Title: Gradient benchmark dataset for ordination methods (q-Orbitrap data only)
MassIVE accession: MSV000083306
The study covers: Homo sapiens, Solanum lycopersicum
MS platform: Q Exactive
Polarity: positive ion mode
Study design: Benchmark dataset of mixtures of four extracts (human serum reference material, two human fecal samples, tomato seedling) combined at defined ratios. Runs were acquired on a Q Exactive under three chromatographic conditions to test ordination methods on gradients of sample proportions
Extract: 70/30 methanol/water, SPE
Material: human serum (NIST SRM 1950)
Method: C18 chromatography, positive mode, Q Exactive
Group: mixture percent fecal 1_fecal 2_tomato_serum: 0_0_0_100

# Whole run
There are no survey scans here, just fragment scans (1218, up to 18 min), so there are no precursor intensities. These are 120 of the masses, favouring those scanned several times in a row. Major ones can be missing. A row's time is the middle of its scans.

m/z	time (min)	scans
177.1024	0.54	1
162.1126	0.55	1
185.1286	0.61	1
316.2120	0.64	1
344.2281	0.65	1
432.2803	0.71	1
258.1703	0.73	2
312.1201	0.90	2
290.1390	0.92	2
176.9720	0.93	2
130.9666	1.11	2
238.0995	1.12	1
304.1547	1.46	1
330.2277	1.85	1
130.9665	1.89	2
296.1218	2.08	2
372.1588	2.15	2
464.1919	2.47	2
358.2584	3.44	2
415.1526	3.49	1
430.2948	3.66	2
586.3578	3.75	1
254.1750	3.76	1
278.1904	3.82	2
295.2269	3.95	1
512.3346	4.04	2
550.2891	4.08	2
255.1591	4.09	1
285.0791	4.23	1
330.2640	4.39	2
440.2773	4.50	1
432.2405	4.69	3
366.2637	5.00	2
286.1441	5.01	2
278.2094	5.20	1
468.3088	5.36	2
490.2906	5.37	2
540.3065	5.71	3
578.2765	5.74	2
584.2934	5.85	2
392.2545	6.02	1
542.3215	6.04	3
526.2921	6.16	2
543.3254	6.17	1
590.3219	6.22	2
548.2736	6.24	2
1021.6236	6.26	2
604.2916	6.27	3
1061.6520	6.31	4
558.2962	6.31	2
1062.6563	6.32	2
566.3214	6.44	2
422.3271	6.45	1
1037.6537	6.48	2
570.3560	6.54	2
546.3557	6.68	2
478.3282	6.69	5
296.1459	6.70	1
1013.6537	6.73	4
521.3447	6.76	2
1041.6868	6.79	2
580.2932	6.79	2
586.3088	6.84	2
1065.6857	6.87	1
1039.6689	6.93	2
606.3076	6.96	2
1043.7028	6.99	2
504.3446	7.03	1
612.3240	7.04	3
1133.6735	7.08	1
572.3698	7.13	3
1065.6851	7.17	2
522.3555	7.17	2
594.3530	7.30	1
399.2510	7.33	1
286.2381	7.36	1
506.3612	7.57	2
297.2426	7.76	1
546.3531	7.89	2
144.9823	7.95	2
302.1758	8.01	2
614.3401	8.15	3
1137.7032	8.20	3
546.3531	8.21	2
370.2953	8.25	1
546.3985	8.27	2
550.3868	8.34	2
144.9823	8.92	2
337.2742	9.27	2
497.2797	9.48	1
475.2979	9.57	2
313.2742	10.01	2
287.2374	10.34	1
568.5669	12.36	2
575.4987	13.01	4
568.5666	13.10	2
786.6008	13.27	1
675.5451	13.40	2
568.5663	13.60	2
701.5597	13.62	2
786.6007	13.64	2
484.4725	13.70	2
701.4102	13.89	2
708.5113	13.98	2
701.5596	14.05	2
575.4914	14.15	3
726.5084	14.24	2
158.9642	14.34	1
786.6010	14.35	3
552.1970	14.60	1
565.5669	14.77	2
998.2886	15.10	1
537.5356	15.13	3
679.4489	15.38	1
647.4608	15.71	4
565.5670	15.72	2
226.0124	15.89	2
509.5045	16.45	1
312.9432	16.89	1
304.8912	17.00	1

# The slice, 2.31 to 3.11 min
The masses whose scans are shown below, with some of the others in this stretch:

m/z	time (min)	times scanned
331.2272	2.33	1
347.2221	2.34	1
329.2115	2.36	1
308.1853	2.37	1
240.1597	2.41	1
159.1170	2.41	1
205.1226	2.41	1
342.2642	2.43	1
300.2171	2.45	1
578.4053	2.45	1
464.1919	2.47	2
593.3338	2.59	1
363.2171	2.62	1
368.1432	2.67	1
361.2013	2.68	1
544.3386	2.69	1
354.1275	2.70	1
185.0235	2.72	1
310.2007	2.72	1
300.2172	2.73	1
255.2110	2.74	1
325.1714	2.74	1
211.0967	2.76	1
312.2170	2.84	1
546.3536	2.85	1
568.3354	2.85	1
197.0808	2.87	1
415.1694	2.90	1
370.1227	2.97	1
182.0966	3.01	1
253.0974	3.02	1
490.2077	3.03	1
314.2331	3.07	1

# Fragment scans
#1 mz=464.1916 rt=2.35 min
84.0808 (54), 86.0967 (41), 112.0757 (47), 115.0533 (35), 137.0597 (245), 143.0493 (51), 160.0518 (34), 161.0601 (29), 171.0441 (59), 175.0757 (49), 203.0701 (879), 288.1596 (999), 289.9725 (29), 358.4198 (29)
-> C23H30NO9+; most likely C23H29NO9 as [M+H]+. No structure assigned. (p = 0.99). Class: Organooxygen compounds.
Peak assignments: 84.0808 = C5H10N+; 86.0967 = C5H12N+; 112.0757 = C6H10NO+; 137.0597 = C8H9O2+; 143.0493 = C10H7O+; 171.0441 = C11H7O2+; 175.0757 = C11H11O2+; 203.0701 = C12H11O3+; 288.1596 = C17H22NO3+ (C6H8O6 lost)
Structure candidates for C23H29NO9 [M+H]+, most likely first: 21% COc1cc(C=CC=CC(=O)N2CCCCC2)ccc1OC1OC(C(=O)O)C(O)C(O)C1O (in silico); 3% COc1ccc(C=CC=CC(=O)N2CCCCC2)cc1OC1OC(C(=O)O)C(O)C(O)C1O (in silico); 76% something else

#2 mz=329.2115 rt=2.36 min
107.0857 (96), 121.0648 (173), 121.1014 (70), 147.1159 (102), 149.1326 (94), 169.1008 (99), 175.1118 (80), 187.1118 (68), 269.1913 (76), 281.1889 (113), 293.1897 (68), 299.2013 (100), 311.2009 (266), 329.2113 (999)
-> Composition C21H29O3+; not identified further. (p = 1.00).
Peak assignments: 107.0857 = C8H11+; 121.0648 = C8H9O+; 121.1014 = C9H13+; 147.1159 = C11H15+ (C10H14O3 lost); 149.1326 = C11H17+ (C10H12O3 lost); 169.1008 = C13H13+ (C8H16O3 lost); 175.1118 = C12H15O+ (C9H14O2 lost); 187.1118 = C13H15O+ (C8H14O2 lost); 293.1897 = C21H25O+ (2 H2O lost); 299.2013 = C20H27O2+ (CH2O lost); 311.2009 = C21H27O2+ (H2O lost); 329.2113 = precursor
Structure candidates, most likely first: 18% CC12CCC(=O)C=C1CCC1C2CCC2(C)C1CCC21OCC1=O as [M+H]+; 17% Corticosterone, CC12CCC(=O)C=C1CCC1C2C(O)CC2(C)C(C(=O)CO)CCC12 as [M+H-H2O]+; 11% Tetrahydrocortisone, CC12CCC(O)CC1CCC1C2C(=O)CC2(C)C1CCC2(O)C(=O)CO as [M+H-2H2O]+; 5% CC(=O)C1CCC2C3CC4OCC5(CCC(=O)C=C45)C3CCC12C as [M+H]+; 5% CC12CCC3C(CCC4=CC(=O)C(C5CO5)CC43C)C1CCC2=O as [M+H]+; 44% something else

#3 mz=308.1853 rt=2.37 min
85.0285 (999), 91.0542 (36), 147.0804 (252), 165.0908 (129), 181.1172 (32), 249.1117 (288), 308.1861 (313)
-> Composition C17H26NO4+; not identified further. (p = 1.00).
Peak assignments: 85.0285 = C4H5O2+; 147.0804 = C10H11O+ (C7H15NO3 lost); 165.0908 = C10H13O2+ (C7H13NO2 lost); 249.1117 = C14H17O4+ (C3H9N lost); 308.1861 = precursor

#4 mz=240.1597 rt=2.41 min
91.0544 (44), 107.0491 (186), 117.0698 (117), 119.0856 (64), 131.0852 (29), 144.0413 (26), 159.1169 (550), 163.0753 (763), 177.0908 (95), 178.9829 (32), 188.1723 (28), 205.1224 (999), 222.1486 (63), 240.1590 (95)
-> C13H18O3, [M+NH4]+: 2-Hydroxyibuprofen or an isomer (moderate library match). CC(C(=O)O)c1ccc(CC(C)(C)O)cc1. Class: Phenylpropanoids and polyketides / Phenylpropanoic acids.
Peak assignments: 91.0544 = C7H7+ (C6H15NO3 lost); 107.0491 = C7H7O+ (C6H15NO2 lost); 117.0698 = C9H9+; 119.0856 = C9H11+ (C4H11NO3 lost); 131.0852 = C10H11+; 159.1169 = C12H15+; 163.0753 = C10H11O2+; 205.1224 = C13H17O2+ (H2O + NH3 lost); 240.1590 = precursor

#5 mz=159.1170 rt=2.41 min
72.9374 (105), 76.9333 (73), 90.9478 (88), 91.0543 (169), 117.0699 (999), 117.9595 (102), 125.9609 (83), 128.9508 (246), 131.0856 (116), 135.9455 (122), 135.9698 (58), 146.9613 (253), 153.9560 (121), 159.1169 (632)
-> Composition C12H15+; not identified further. May be an in-source fragment. (p = 0.97).
Peak assignments: 91.0543 = C7H7+ (C5H8 lost); 117.0699 = C9H9+ (C3H6 lost); 131.0856 = C10H11+ (C2H4 lost); 159.1169 = precursor

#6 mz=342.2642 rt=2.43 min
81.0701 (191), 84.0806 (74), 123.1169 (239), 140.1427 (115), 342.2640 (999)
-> Composition C19H36NO4+; not identified further. (p = 1.00). Class: Fatty Acyls.
Peak assignments: 81.0701 = C6H9+; 84.0806 = C5H10N+; 123.1169 = C9H15+; 140.1427 = C9H18N+; 342.2640 = precursor

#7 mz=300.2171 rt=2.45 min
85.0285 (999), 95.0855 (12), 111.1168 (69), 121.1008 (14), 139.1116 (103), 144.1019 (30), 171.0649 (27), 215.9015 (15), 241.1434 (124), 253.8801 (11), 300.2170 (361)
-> [M+H]+ of CAR 9:1, C16H29NO4 (rule-based lipid annotation). Double-bond position and branching are not determined.
Peak assignments: 85.0285 = C4H5O2+; 111.1168 = C8H15+ (C8H15NO4 lost); 139.1116 = C9H15O+ (C7H15NO3 lost); 241.1434 = C13H21O4+ (C3H9N lost); 300.2170 = precursor

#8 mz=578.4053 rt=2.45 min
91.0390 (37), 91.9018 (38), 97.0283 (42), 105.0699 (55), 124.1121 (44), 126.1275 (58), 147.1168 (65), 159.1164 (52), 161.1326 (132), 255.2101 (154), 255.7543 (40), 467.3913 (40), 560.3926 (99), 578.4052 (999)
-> Tentatively CC1CCC2(NC1)OC1CC3C4CCC5CC(OC6OC(CO)C(O)C(O)C6O)CCC5(C)C4CCC3(C)C1C2C or a related isomer (C33H55NO7, [M+H]+). (p = 0.57). Class: Steroids and steroid derivatives.
Peak assignments: 91.0390 = C3H7O3+; 97.0283 = C5H5O2+; 105.0699 = C8H9+; 124.1121 = C8H14N+; 126.1275 = C8H16N+; 147.1168 = C11H15+; 159.1164 = C12H15+; 161.1326 = C12H17+; 255.2101 = C19H27+; 578.4052 = precursor

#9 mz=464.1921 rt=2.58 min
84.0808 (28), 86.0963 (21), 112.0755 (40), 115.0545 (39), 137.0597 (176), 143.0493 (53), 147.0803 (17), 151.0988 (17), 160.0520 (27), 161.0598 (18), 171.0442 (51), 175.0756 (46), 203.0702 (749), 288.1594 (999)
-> Composition C23H30NO9+; not identified further. (p = 1.00). Class: Organooxygen compounds.
Peak assignments: 137.0597 = C8H9O2+; 143.0493 = C10H7O+; 171.0442 = C11H7O2+; 175.0756 = C11H11O2+; 203.0702 = C12H11O3+; 288.1594 = C17H22NO3+ (C6H8O6 lost)

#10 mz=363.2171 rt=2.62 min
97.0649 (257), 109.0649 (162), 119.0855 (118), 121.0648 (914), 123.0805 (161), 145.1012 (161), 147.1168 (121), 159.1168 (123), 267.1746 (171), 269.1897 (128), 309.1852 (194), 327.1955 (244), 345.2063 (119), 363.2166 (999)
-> Neutral formula C21H30O5 ([M+H]+); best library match Hydrocortisone, SMILES CC12CCC(=O)C=C1CCC1C2C(O)CC2(C)C1CCC2(O)C(=O)CO. No standard was run, so an isomer is possible. (Lipids and lipid-like molecules / Steroids and steroid derivatives).
Peak assignments: 97.0649 = C6H9O+; 109.0649 = C7H9O+; 119.0855 = C9H11+; 121.0648 = C8H9O+; 123.0805 = C8H11O+; 145.1012 = C11H13+; 147.1168 = C11H15+; 159.1168 = C12H15+; 267.1746 = C19H23O+; 269.1897 = C19H25O+ (C2H6O4 lost); 309.1852 = C21H25O2+ (3 H2O lost); 327.1955 = C21H27O3+ (2 H2O lost); 345.2063 = C21H29O4+ (H2O lost); 363.2166 = precursor

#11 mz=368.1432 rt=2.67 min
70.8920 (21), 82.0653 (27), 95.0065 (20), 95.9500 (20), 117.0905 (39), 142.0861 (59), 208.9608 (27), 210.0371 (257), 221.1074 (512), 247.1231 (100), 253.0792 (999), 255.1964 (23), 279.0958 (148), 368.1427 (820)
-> C20H22N3O2S+; most likely C20H21N3O2S as [M+H]+. No structure assigned. (p = 0.98). Class: Benzothiazepines.
Peak assignments: 142.0861 = C7H12NO2+; 210.0371 = C13H8NS+ (C7H14N2O2 lost); 221.1074 = C15H13N2+ (C5H9NO2S lost); 247.1231 = C17H15N2+ (C3H7NO2S lost); 253.0792 = C15H13N2S+ (C5H9NO2 lost); 279.0958 = C17H15N2S+ (C3H7NO2 lost); 368.1427 = precursor
Structure candidates for C20H21N3O2S [M+H]+, most likely first: 36% O=C(O)CCN1CCN(C2=Nc3ccccc3Sc3ccccc32)CC1; 14% COC(=O)CN1CCN(C2=Nc3ccccc3Sc3ccccc32)CC1 (in silico); 50% something else

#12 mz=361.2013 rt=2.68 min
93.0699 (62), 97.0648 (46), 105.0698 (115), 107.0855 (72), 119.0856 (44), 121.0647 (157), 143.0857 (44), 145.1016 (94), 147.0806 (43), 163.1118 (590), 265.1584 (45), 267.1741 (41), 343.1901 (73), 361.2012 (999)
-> [M+H]+ of Cortisone (C21H28O5); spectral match. C1(=O)CC2(C)C(CCC2(O)C(=O)CO)C2CCC3=CC(=O)CCC3(C)C12 Isomers are not excluded. Compound class: Steroids and steroid derivatives.
Peak assignments: 93.0699 = C7H9+; 97.0648 = C6H9O+; 105.0698 = C8H9+; 107.0855 = C8H11+; 119.0856 = C9H11+; 121.0647 = C8H9O+; 143.0857 = C11H11+; 145.1016 = C11H13+; 147.0806 = C10H11O+; 163.1118 = C11H15O+ (C10H14O4 lost); 265.1584 = C19H21O+; 267.1741 = C19H23O+ (C2H6O4 lost); 343.1901 = C21H27O4+ (H2O lost); 361.2012 = precursor

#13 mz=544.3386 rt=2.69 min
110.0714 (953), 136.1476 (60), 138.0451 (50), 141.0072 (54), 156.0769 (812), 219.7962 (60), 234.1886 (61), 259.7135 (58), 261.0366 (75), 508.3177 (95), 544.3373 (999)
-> C30H46N3O6+; most likely C30H45N3O6 as [M+H]+. No structure assigned. (p = 0.92). Class: Steroids and steroid derivatives.
Peak assignments: 110.0714 = C5H8N3+; 156.0769 = C6H10N3O2+; 508.3177 = C30H42N3O4+ (2 H2O lost); 544.3373 = precursor
Structure candidates for C30H45N3O6 [M+H]+, most likely first: 15% CC(CCC(=O)NC(Cc1cnc[nH]1)C(=O)O)C1CCC2C3C(=O)C(O)C4CC(O)CCC4(C)C3CCC12C (in silico); 5% CC(CCC(=O)NC(Cc1cnc[nH]1)C(=O)O)C1CCC2C3C(=O)CC4C(O)C(O)CCC4(C)C3CCC12C (in silico); 80% something else

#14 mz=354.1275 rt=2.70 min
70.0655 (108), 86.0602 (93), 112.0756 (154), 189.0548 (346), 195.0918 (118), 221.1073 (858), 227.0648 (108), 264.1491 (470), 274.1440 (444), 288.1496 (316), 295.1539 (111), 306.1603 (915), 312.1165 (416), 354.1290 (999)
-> C19H20N3O2S+; most likely C19H19N3O2S as [M+H]+. No structure assigned. (p = 0.93).
Peak assignments: 70.0655 = C4H8N+; 86.0602 = C4H8NO+; 112.0756 = C6H10NO+; 195.0918 = C13H11N2+ (C6H9NO2S lost); 221.1073 = C15H13N2+ (C4H7NO2S lost); 227.0648 = C13H11N2S+ (C6H9NO2 lost); 264.1491 = C17H18N3+ (C2H2O2S lost); 288.1496 = C19H18N3+ (H2O2S lost); 306.1603 = C19H20N3O+ (OS lost); 312.1165 = C17H18N3OS+ (C2H2O lost); 354.1290 = precursor
Structure candidates for C19H19N3O2S [M+H]+, most likely first: 22% CC(=O)N1CCN(C2=Nc3ccccc3S(=O)c3ccccc32)CC1 (in silico); 78% something else

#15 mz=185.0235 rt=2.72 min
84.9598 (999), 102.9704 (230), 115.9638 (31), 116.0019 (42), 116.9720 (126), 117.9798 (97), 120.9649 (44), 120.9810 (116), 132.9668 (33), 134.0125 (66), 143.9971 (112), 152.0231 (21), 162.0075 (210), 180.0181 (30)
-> Likely calcium adduct ion: CaC5H9N2O3+. (p = 0.93)

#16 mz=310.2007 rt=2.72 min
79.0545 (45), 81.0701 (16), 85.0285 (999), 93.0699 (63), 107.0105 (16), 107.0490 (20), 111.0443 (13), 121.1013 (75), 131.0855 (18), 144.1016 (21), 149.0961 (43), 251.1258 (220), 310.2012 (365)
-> Composition C17H28NO4+; not identified further. (p = 1.00). Class: Fatty Acyls.
Peak assignments: 79.0545 = C6H7+; 85.0285 = C4H5O2+; 93.0699 = C7H9+; 121.1013 = C9H13+ (C8H15NO4 lost); 149.0961 = C10H13O+ (C7H15NO3 lost); 310.2012 = precursor

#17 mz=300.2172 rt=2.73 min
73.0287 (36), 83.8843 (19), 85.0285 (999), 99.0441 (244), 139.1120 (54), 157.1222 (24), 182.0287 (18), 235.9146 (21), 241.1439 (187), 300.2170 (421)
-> Composition C16H30NO4+; not identified further. (p = 1.00). Class: Fatty Acyls.
Peak assignments: 85.0285 = C4H5O2+; 99.0441 = C5H7O2+; 139.1120 = C9H15O+ (C7H15NO3 lost); 241.1439 = C13H21O4+ (C3H9N lost); 300.2170 = precursor

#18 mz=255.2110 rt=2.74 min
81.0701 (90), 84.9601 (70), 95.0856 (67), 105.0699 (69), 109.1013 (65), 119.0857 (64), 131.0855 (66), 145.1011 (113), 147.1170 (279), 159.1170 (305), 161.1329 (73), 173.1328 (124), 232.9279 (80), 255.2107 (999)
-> Composition C19H27+; not identified further. (p = 1.00).
Peak assignments: 81.0701 = C6H9+ (C13H18 lost); 95.0856 = C7H11+ (C12H16 lost); 105.0699 = C8H9+ (C11H18 lost); 109.1013 = C8H13+ (C11H14 lost); 119.0857 = C9H11+ (C10H16 lost); 131.0855 = C10H11+ (C9H16 lost); 145.1011 = C11H13+ (C8H14 lost); 147.1170 = C11H15+ (C8H12 lost); 159.1170 = C12H15+ (C7H12 lost); 161.1329 = C12H17+ (C7H10 lost); 173.1328 = C13H17+ (C6H10 lost); 255.2107 = precursor

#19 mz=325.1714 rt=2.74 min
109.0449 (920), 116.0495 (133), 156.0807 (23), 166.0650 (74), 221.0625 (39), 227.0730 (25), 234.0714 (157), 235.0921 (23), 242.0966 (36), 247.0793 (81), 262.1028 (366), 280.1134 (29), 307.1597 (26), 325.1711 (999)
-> [M+H]+, C20H21FN2O, CN(C)CCCC1(c2ccc(F)cc2)OCc2cc(C#N)ccc21, Citalopram [level 2] Isomers are not excluded.
Peak assignments: 109.0449 = C7H6F+ fluorobenzyl; 116.0495 = C8H6N+; 156.0807 = C11H10N+ (C9H12FNO lost); 166.0650 = C12H8N+ (C8H14FNO lost); 235.0921 = C17H12F+ (C3H10N2O lost); 262.1028 = C18H13FN+; 280.1134 = C18H15FNO+ (C2H7N lost); 307.1597 = C20H20FN2+ (H2O lost); 325.1711 = precursor

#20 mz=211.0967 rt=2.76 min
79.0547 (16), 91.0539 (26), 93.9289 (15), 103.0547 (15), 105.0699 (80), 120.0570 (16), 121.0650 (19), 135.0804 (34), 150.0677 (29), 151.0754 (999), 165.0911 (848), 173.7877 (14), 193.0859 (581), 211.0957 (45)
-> Tentatively 3-(3,5-dimethoxyphenyl)propanoic acid, COc1cc(CCC(=O)O)cc(OC)c1 or a related isomer (C11H14O4, [M+H]+). (p = 0.51).
Peak assignments: 105.0699 = C8H9+ (C3H6O4 lost); 151.0754 = C9H11O2+ (C2H4O2 lost); 165.0911 = C10H13O2+ (CH2O2 lost); 193.0859 = C11H13O3+ (H2O lost); 211.0957 = precursor
Structure candidates for C11H14O4 [M+H]+, most likely first: 38% 3-(3,5-dimethoxyphenyl)propanoic acid, COc1cc(CCC(=O)O)cc(OC)c1; 62% something else

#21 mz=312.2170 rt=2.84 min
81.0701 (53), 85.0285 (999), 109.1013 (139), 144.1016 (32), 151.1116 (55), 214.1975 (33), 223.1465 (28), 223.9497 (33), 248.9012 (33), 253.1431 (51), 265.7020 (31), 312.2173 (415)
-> acylcarnitine; CAR 10:2; C17H29NO4; [M+H]+. Double-bond position and branching are not determined.
Peak assignments: 81.0701 = C6H9+; 85.0285 = C4H5O2+; 109.1013 = C8H13+; 151.1116 = C10H15O+ (C7H15NO3 lost); 253.1431 = C14H21O4+ (C3H9N lost); 312.2173 = precursor

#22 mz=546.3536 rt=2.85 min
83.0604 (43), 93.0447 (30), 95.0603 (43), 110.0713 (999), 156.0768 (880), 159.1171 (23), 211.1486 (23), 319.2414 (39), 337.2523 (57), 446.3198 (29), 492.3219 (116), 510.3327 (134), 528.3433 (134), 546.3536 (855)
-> C30H48N3O6+; most likely C30H47N3O6 as [M+H]+. No structure assigned. (p = 0.98).
Peak assignments: 83.0604 = C4H7N2+; 95.0603 = C5H7N2+; 110.0713 = C5H8N3+; 156.0768 = C6H10N3O2+; 337.2523 = C24H33O+; 492.3219 = C30H42N3O3+ (3 H2O lost); 510.3327 = C30H44N3O4+ (2 H2O lost); 528.3433 = C30H46N3O5+ (H2O lost); 546.3536 = precursor
Structure candidates for C30H47N3O6 [M+H]+, most likely first: 14% His-CA, CC(CCC(=O)NC(Cc1cnc[nH]1)C(=O)O)C1CCC2C3C(O)CC4CC(O)CCC4(C)C3CC(O)C12C; 8% His-bMCA, CC(CCC(=O)NC(Cc1cnc[nH]1)C(=O)O)C1CCC2C3C(O)C(O)C4CC(O)CCC4(C)C3CCC12C (in silico); 78% something else

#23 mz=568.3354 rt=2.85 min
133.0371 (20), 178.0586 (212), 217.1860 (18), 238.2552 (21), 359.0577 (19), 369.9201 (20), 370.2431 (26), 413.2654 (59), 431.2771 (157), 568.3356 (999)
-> Appears at about the same time as scan 22, and together they fit one molecule, C30H47N3O6, as [M+H]+ there and [M+Na]+ here. [M+Na]+ of C30H47N3O6; probably His-CA, CC(CCC(=O)NC(Cc1cnc[nH]1)C(=O)O)C1CCC2C3C(O)CC4CC(O)CCC4(C)C3CC(O)C12C or a near isomer. (p = 0.72). Class: Steroids and steroid derivatives.
Peak assignments: 133.0371 = C5H6N2NaO+; 178.0586 = C6H9N3NaO2+; 431.2771 = C24H40NaO5+ (C6H7N3O lost); 568.3356 = precursor
Structure candidates for C30H47N3O6 [M+Na]+, most likely first: 9% His-CA, CC(CCC(=O)NC(Cc1cnc[nH]1)C(=O)O)C1CCC2C3C(O)CC4CC(O)CCC4(C)C3CC(O)C12C; 3% CC(CCC(=O)NC(Cc1c[nH]cn1)C(=O)O)C1C(O)CC2C3C(O)CC4CC(O)CCC4(C)C3CCC21C (in silico); 88% something else

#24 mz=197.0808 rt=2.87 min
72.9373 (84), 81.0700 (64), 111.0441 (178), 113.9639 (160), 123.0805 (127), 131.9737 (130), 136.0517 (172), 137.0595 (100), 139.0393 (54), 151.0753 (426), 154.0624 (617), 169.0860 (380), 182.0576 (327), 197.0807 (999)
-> C10H13O4+; most likely C10H12O4 as [M+H]+. No structure assigned. (p = 0.97).
Peak assignments: 81.0700 = C6H9+ (C4H4O4 lost); 111.0441 = C6H7O2+ (C4H6O2 lost); 123.0805 = C8H11O+ (C2H2O3 lost); 136.0517 = C8H8O2+•; 137.0595 = C8H9O2+ (C2H4O2 lost); 139.0393 = C7H7O3+ (C3H6O lost); 151.0753 = C9H11O2+ (CH2O2 lost); 154.0624 = C8H10O3+•; 169.0860 = C9H13O3+ (CO lost); 182.0576 = C9H10O4+•; 197.0807 = precursor
Structure candidates for C10H12O4 [M+H]+, most likely first: 7% 2,6-dimethoxy-3,5-dimethylcyclohexa-2,5-diene-1,4-dione, COC1=C(C)C(=O)C(C)=C(OC)C1=O; 5% Aurantiogliocladin, COC1=C(OC)C(=O)C(C)=C(C)C1=O; 4% 4,5-dimethoxy-3,6-dimethylcyclohexa-3,5-diene-1,2-dione, COC1=C(C)C(=O)C(=O)C(C)=C1OC; 84% something else

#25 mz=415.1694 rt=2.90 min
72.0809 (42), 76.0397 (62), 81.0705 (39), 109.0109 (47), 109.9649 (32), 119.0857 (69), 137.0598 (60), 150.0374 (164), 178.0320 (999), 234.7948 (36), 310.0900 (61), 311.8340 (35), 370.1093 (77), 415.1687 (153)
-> [M+H]+ of Diltiazem (C22H26N2O4S); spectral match. COc1ccc(C2Sc3ccccc3N(CCN(C)C)C(=O)C2OC(C)=O)cc1 Isomers are not excluded. (Organoheterocyclic compounds > Benzothiazepines).
Peak assignments: 72.0809 = C4H10N+ (*CCN(C)C); 109.0109 = C6H5S+; 137.0598 = C8H9O2+; 150.0374 = C8H8NS+; 178.0320 = C9H8NOS+; 310.0900 = C18H16NO2S+ (C4H11NO2 lost); 415.1687 = precursor

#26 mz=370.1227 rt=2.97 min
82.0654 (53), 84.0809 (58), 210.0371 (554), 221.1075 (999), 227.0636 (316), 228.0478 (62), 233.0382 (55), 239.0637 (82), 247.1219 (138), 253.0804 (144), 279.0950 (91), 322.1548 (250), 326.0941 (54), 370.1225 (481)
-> C19H20N3O3S+; most likely C19H19N3O3S as [M+H]+. No structure assigned. (p = 0.92). Class: Benzothiazepines.
Peak assignments: 82.0654 = C5H8N+; 84.0809 = C5H10N+; 210.0371 = C13H8NS+ (C6H12N2O3 lost); 221.1075 = C15H13N2+ (C4H7NO3S lost); 227.0636 = C13H11N2S+ (C6H9NO3 lost); 228.0478 = C13H10NOS+ (C6H10N2O2 lost); 233.0382 = C11H9N2O2S+ (C8H11NO lost); 239.0637 = C14H11N2S+ (C5H9NO3 lost); 253.0804 = C15H13N2S+ (C4H7NO3 lost); 279.0950 = C17H15N2S+ (C2H5NO3 lost); 322.1548 = C19H20N3O2+ (OS lost); 370.1225 = precursor
Structure candidates for C19H19N3O3S [M+H]+, most likely first: 19% O=C(O)C[N+]1([O-])CCN(C2=Nc3ccccc3Sc3ccccc32)CC1 (in silico); 81% something else

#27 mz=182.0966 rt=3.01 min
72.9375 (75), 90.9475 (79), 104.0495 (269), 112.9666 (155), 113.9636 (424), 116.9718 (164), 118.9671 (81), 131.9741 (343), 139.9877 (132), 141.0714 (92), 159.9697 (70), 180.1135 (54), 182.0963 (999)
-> Precursor loses C6H6 to 104.0495. Low-mass fragments fit 104.0495 C7H6N+.

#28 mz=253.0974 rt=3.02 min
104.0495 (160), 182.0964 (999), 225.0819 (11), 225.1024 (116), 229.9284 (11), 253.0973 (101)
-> [M+H]+ of C15H12N2O2; probably phenytoin, O=C1NC(=O)C(c2ccccc2)(c2ccccc2)N1 or a near isomer. (p = 0.77). Class: Azolidines.
Peak assignments: 104.0495 = C7H6N+ (C8H7NO2 lost); 182.0964 = C13H12N+ (C2HNO2 lost); 225.1024 = C14H13N2O+ (CO lost); 253.0973 = precursor
Structure candidates for C15H12N2O2 [M+H]+, most likely first: 37% phenytoin, O=C1NC(=O)C(c2ccccc2)(c2ccccc2)N1; 7% 5-imino-4,4-diphenyl-1,3-oxazolidin-2-one, N=C1OC(=O)NC1(c1ccccc1)c1ccccc1; 6% 5,5-diphenylpyrazolidine-3,4-dione, O=C1NNC(c2ccccc2)(c2ccccc2)C1=O; 4% 6,6-diphenyl-4H-1,3,4-oxadiazin-5-one, O=C1NN=COC1(c1ccccc1)c1ccccc1; 46% something else

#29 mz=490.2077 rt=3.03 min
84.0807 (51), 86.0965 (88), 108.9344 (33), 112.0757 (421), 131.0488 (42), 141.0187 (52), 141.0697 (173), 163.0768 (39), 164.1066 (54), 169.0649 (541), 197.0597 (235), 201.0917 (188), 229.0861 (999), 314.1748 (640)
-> Best ion formula, uncertain: C25H32NO9+. (p = 0.89). Class: Organooxygen compounds.
Peak assignments: 84.0807 = C5H10N+; 86.0965 = C5H12N+; 112.0757 = C6H10NO+; 131.0488 = C9H7O+; 141.0187 = C6H5O4+; 141.0697 = C11H9+; 164.1066 = C10H14NO+; 169.0649 = C12H9O+; 197.0597 = C13H9O2+; 201.0917 = C13H13O2+; 229.0861 = C14H13O3+; 314.1748 = C19H24NO3+ (C6H8O6 lost)

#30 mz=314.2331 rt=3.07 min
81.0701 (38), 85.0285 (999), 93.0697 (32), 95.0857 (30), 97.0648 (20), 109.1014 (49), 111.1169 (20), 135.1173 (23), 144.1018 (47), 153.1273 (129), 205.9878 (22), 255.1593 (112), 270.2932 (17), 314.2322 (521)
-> Level 3: CAR 10:1 | C17H31NO4 | [M+H]+.
Peak assignments: 85.0285 = C4H5O2+; 109.1014 = C8H13+; 144.1018 = C7H14NO2+ (C10H18O2 lost); 153.1273 = C10H17O+ (C7H15NO3 lost); 255.1593 = C14H23O4+ (C3H9N lost); 314.2322 = precursor

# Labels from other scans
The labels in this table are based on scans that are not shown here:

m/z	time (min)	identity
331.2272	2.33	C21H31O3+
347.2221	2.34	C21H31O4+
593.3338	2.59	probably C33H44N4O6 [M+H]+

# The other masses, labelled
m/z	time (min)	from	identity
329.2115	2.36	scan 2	C21H29O3+
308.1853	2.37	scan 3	C17H26NO4+
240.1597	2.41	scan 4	tentatively 2-Hydroxyibuprofen or an isomer, C13H18O3 [M+NH4]+
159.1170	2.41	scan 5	probably C12H15+
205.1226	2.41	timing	probably [M+H-H2O]+ of the molecule that gives 240.1597 (tentatively 2-Hydroxyibuprofen or an isomer)
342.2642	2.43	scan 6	C19H36NO4+
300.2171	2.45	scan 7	CAR 9:1, C16H29NO4 [M+H]+
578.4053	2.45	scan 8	tentatively CC1CCC2(NC1)OC1CC3C4CCC5CC(OC6OC(CO)C(O)C(O)C6O)CCC5(C)C4CCC3(C)C1C2C or an isomer, C33H55NO7 [M+H]+
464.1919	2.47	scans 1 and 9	probably C23H29NO9 [M+H]+
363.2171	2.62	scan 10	putatively Hydrocortisone, C21H30O5 [M+H]+
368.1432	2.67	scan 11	probably C20H21N3O2S [M+H]+
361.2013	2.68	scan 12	putatively Cortisone, C21H28O5 [M+H]+
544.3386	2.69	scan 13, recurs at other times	probably C30H45N3O6 [M+H]+ (perhaps background, or a peak's tail)
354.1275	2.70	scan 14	probably C19H19N3O2S [M+H]+
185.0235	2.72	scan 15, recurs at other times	probably a calcium adduct ion (perhaps background, or a peak's tail)
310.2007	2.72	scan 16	C17H28NO4+
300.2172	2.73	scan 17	C16H30NO4+
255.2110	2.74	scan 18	C19H27+
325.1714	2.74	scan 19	putatively Citalopram, C20H21FN2O [M+H]+
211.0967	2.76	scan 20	tentatively 3-(3,5-dimethoxyphenyl)propanoic acid or an isomer, C11H14O4 [M+H]+
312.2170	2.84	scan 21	CAR 10:2, C17H29NO4 [M+H]+
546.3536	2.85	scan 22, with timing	probably [M+H]+ of the molecule that gives 568.3354 (likely His-CA or an isomer)
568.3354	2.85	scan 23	likely His-CA or an isomer, C30H47N3O6 [M+Na]+
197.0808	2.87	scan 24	probably C10H12O4 [M+H]+
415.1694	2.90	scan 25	putatively Diltiazem, C22H26N2O4S [M+H]+
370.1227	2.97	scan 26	probably C19H19N3O3S [M+H]+
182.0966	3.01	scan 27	unlabelled
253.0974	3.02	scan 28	likely phenytoin or an isomer, C15H12N2O2 [M+H]+
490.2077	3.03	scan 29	tentatively C25H32NO9+
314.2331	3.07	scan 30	CAR 10:1, C17H31NO4 [M+H]+

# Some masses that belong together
- At 2.41 min, 2 masses probably come from one molecule, tentatively 2-Hydroxyibuprofen or an isomer (C13H18O3): 240.1597 [M+NH4]+ and 205.1226 [M+H-H2O]+.
- At 2.85 min, 2 masses probably come from one molecule, likely His-CA or an isomer (C30H47N3O6): 568.3354 [M+Na]+ and 546.3536 [M+H]+.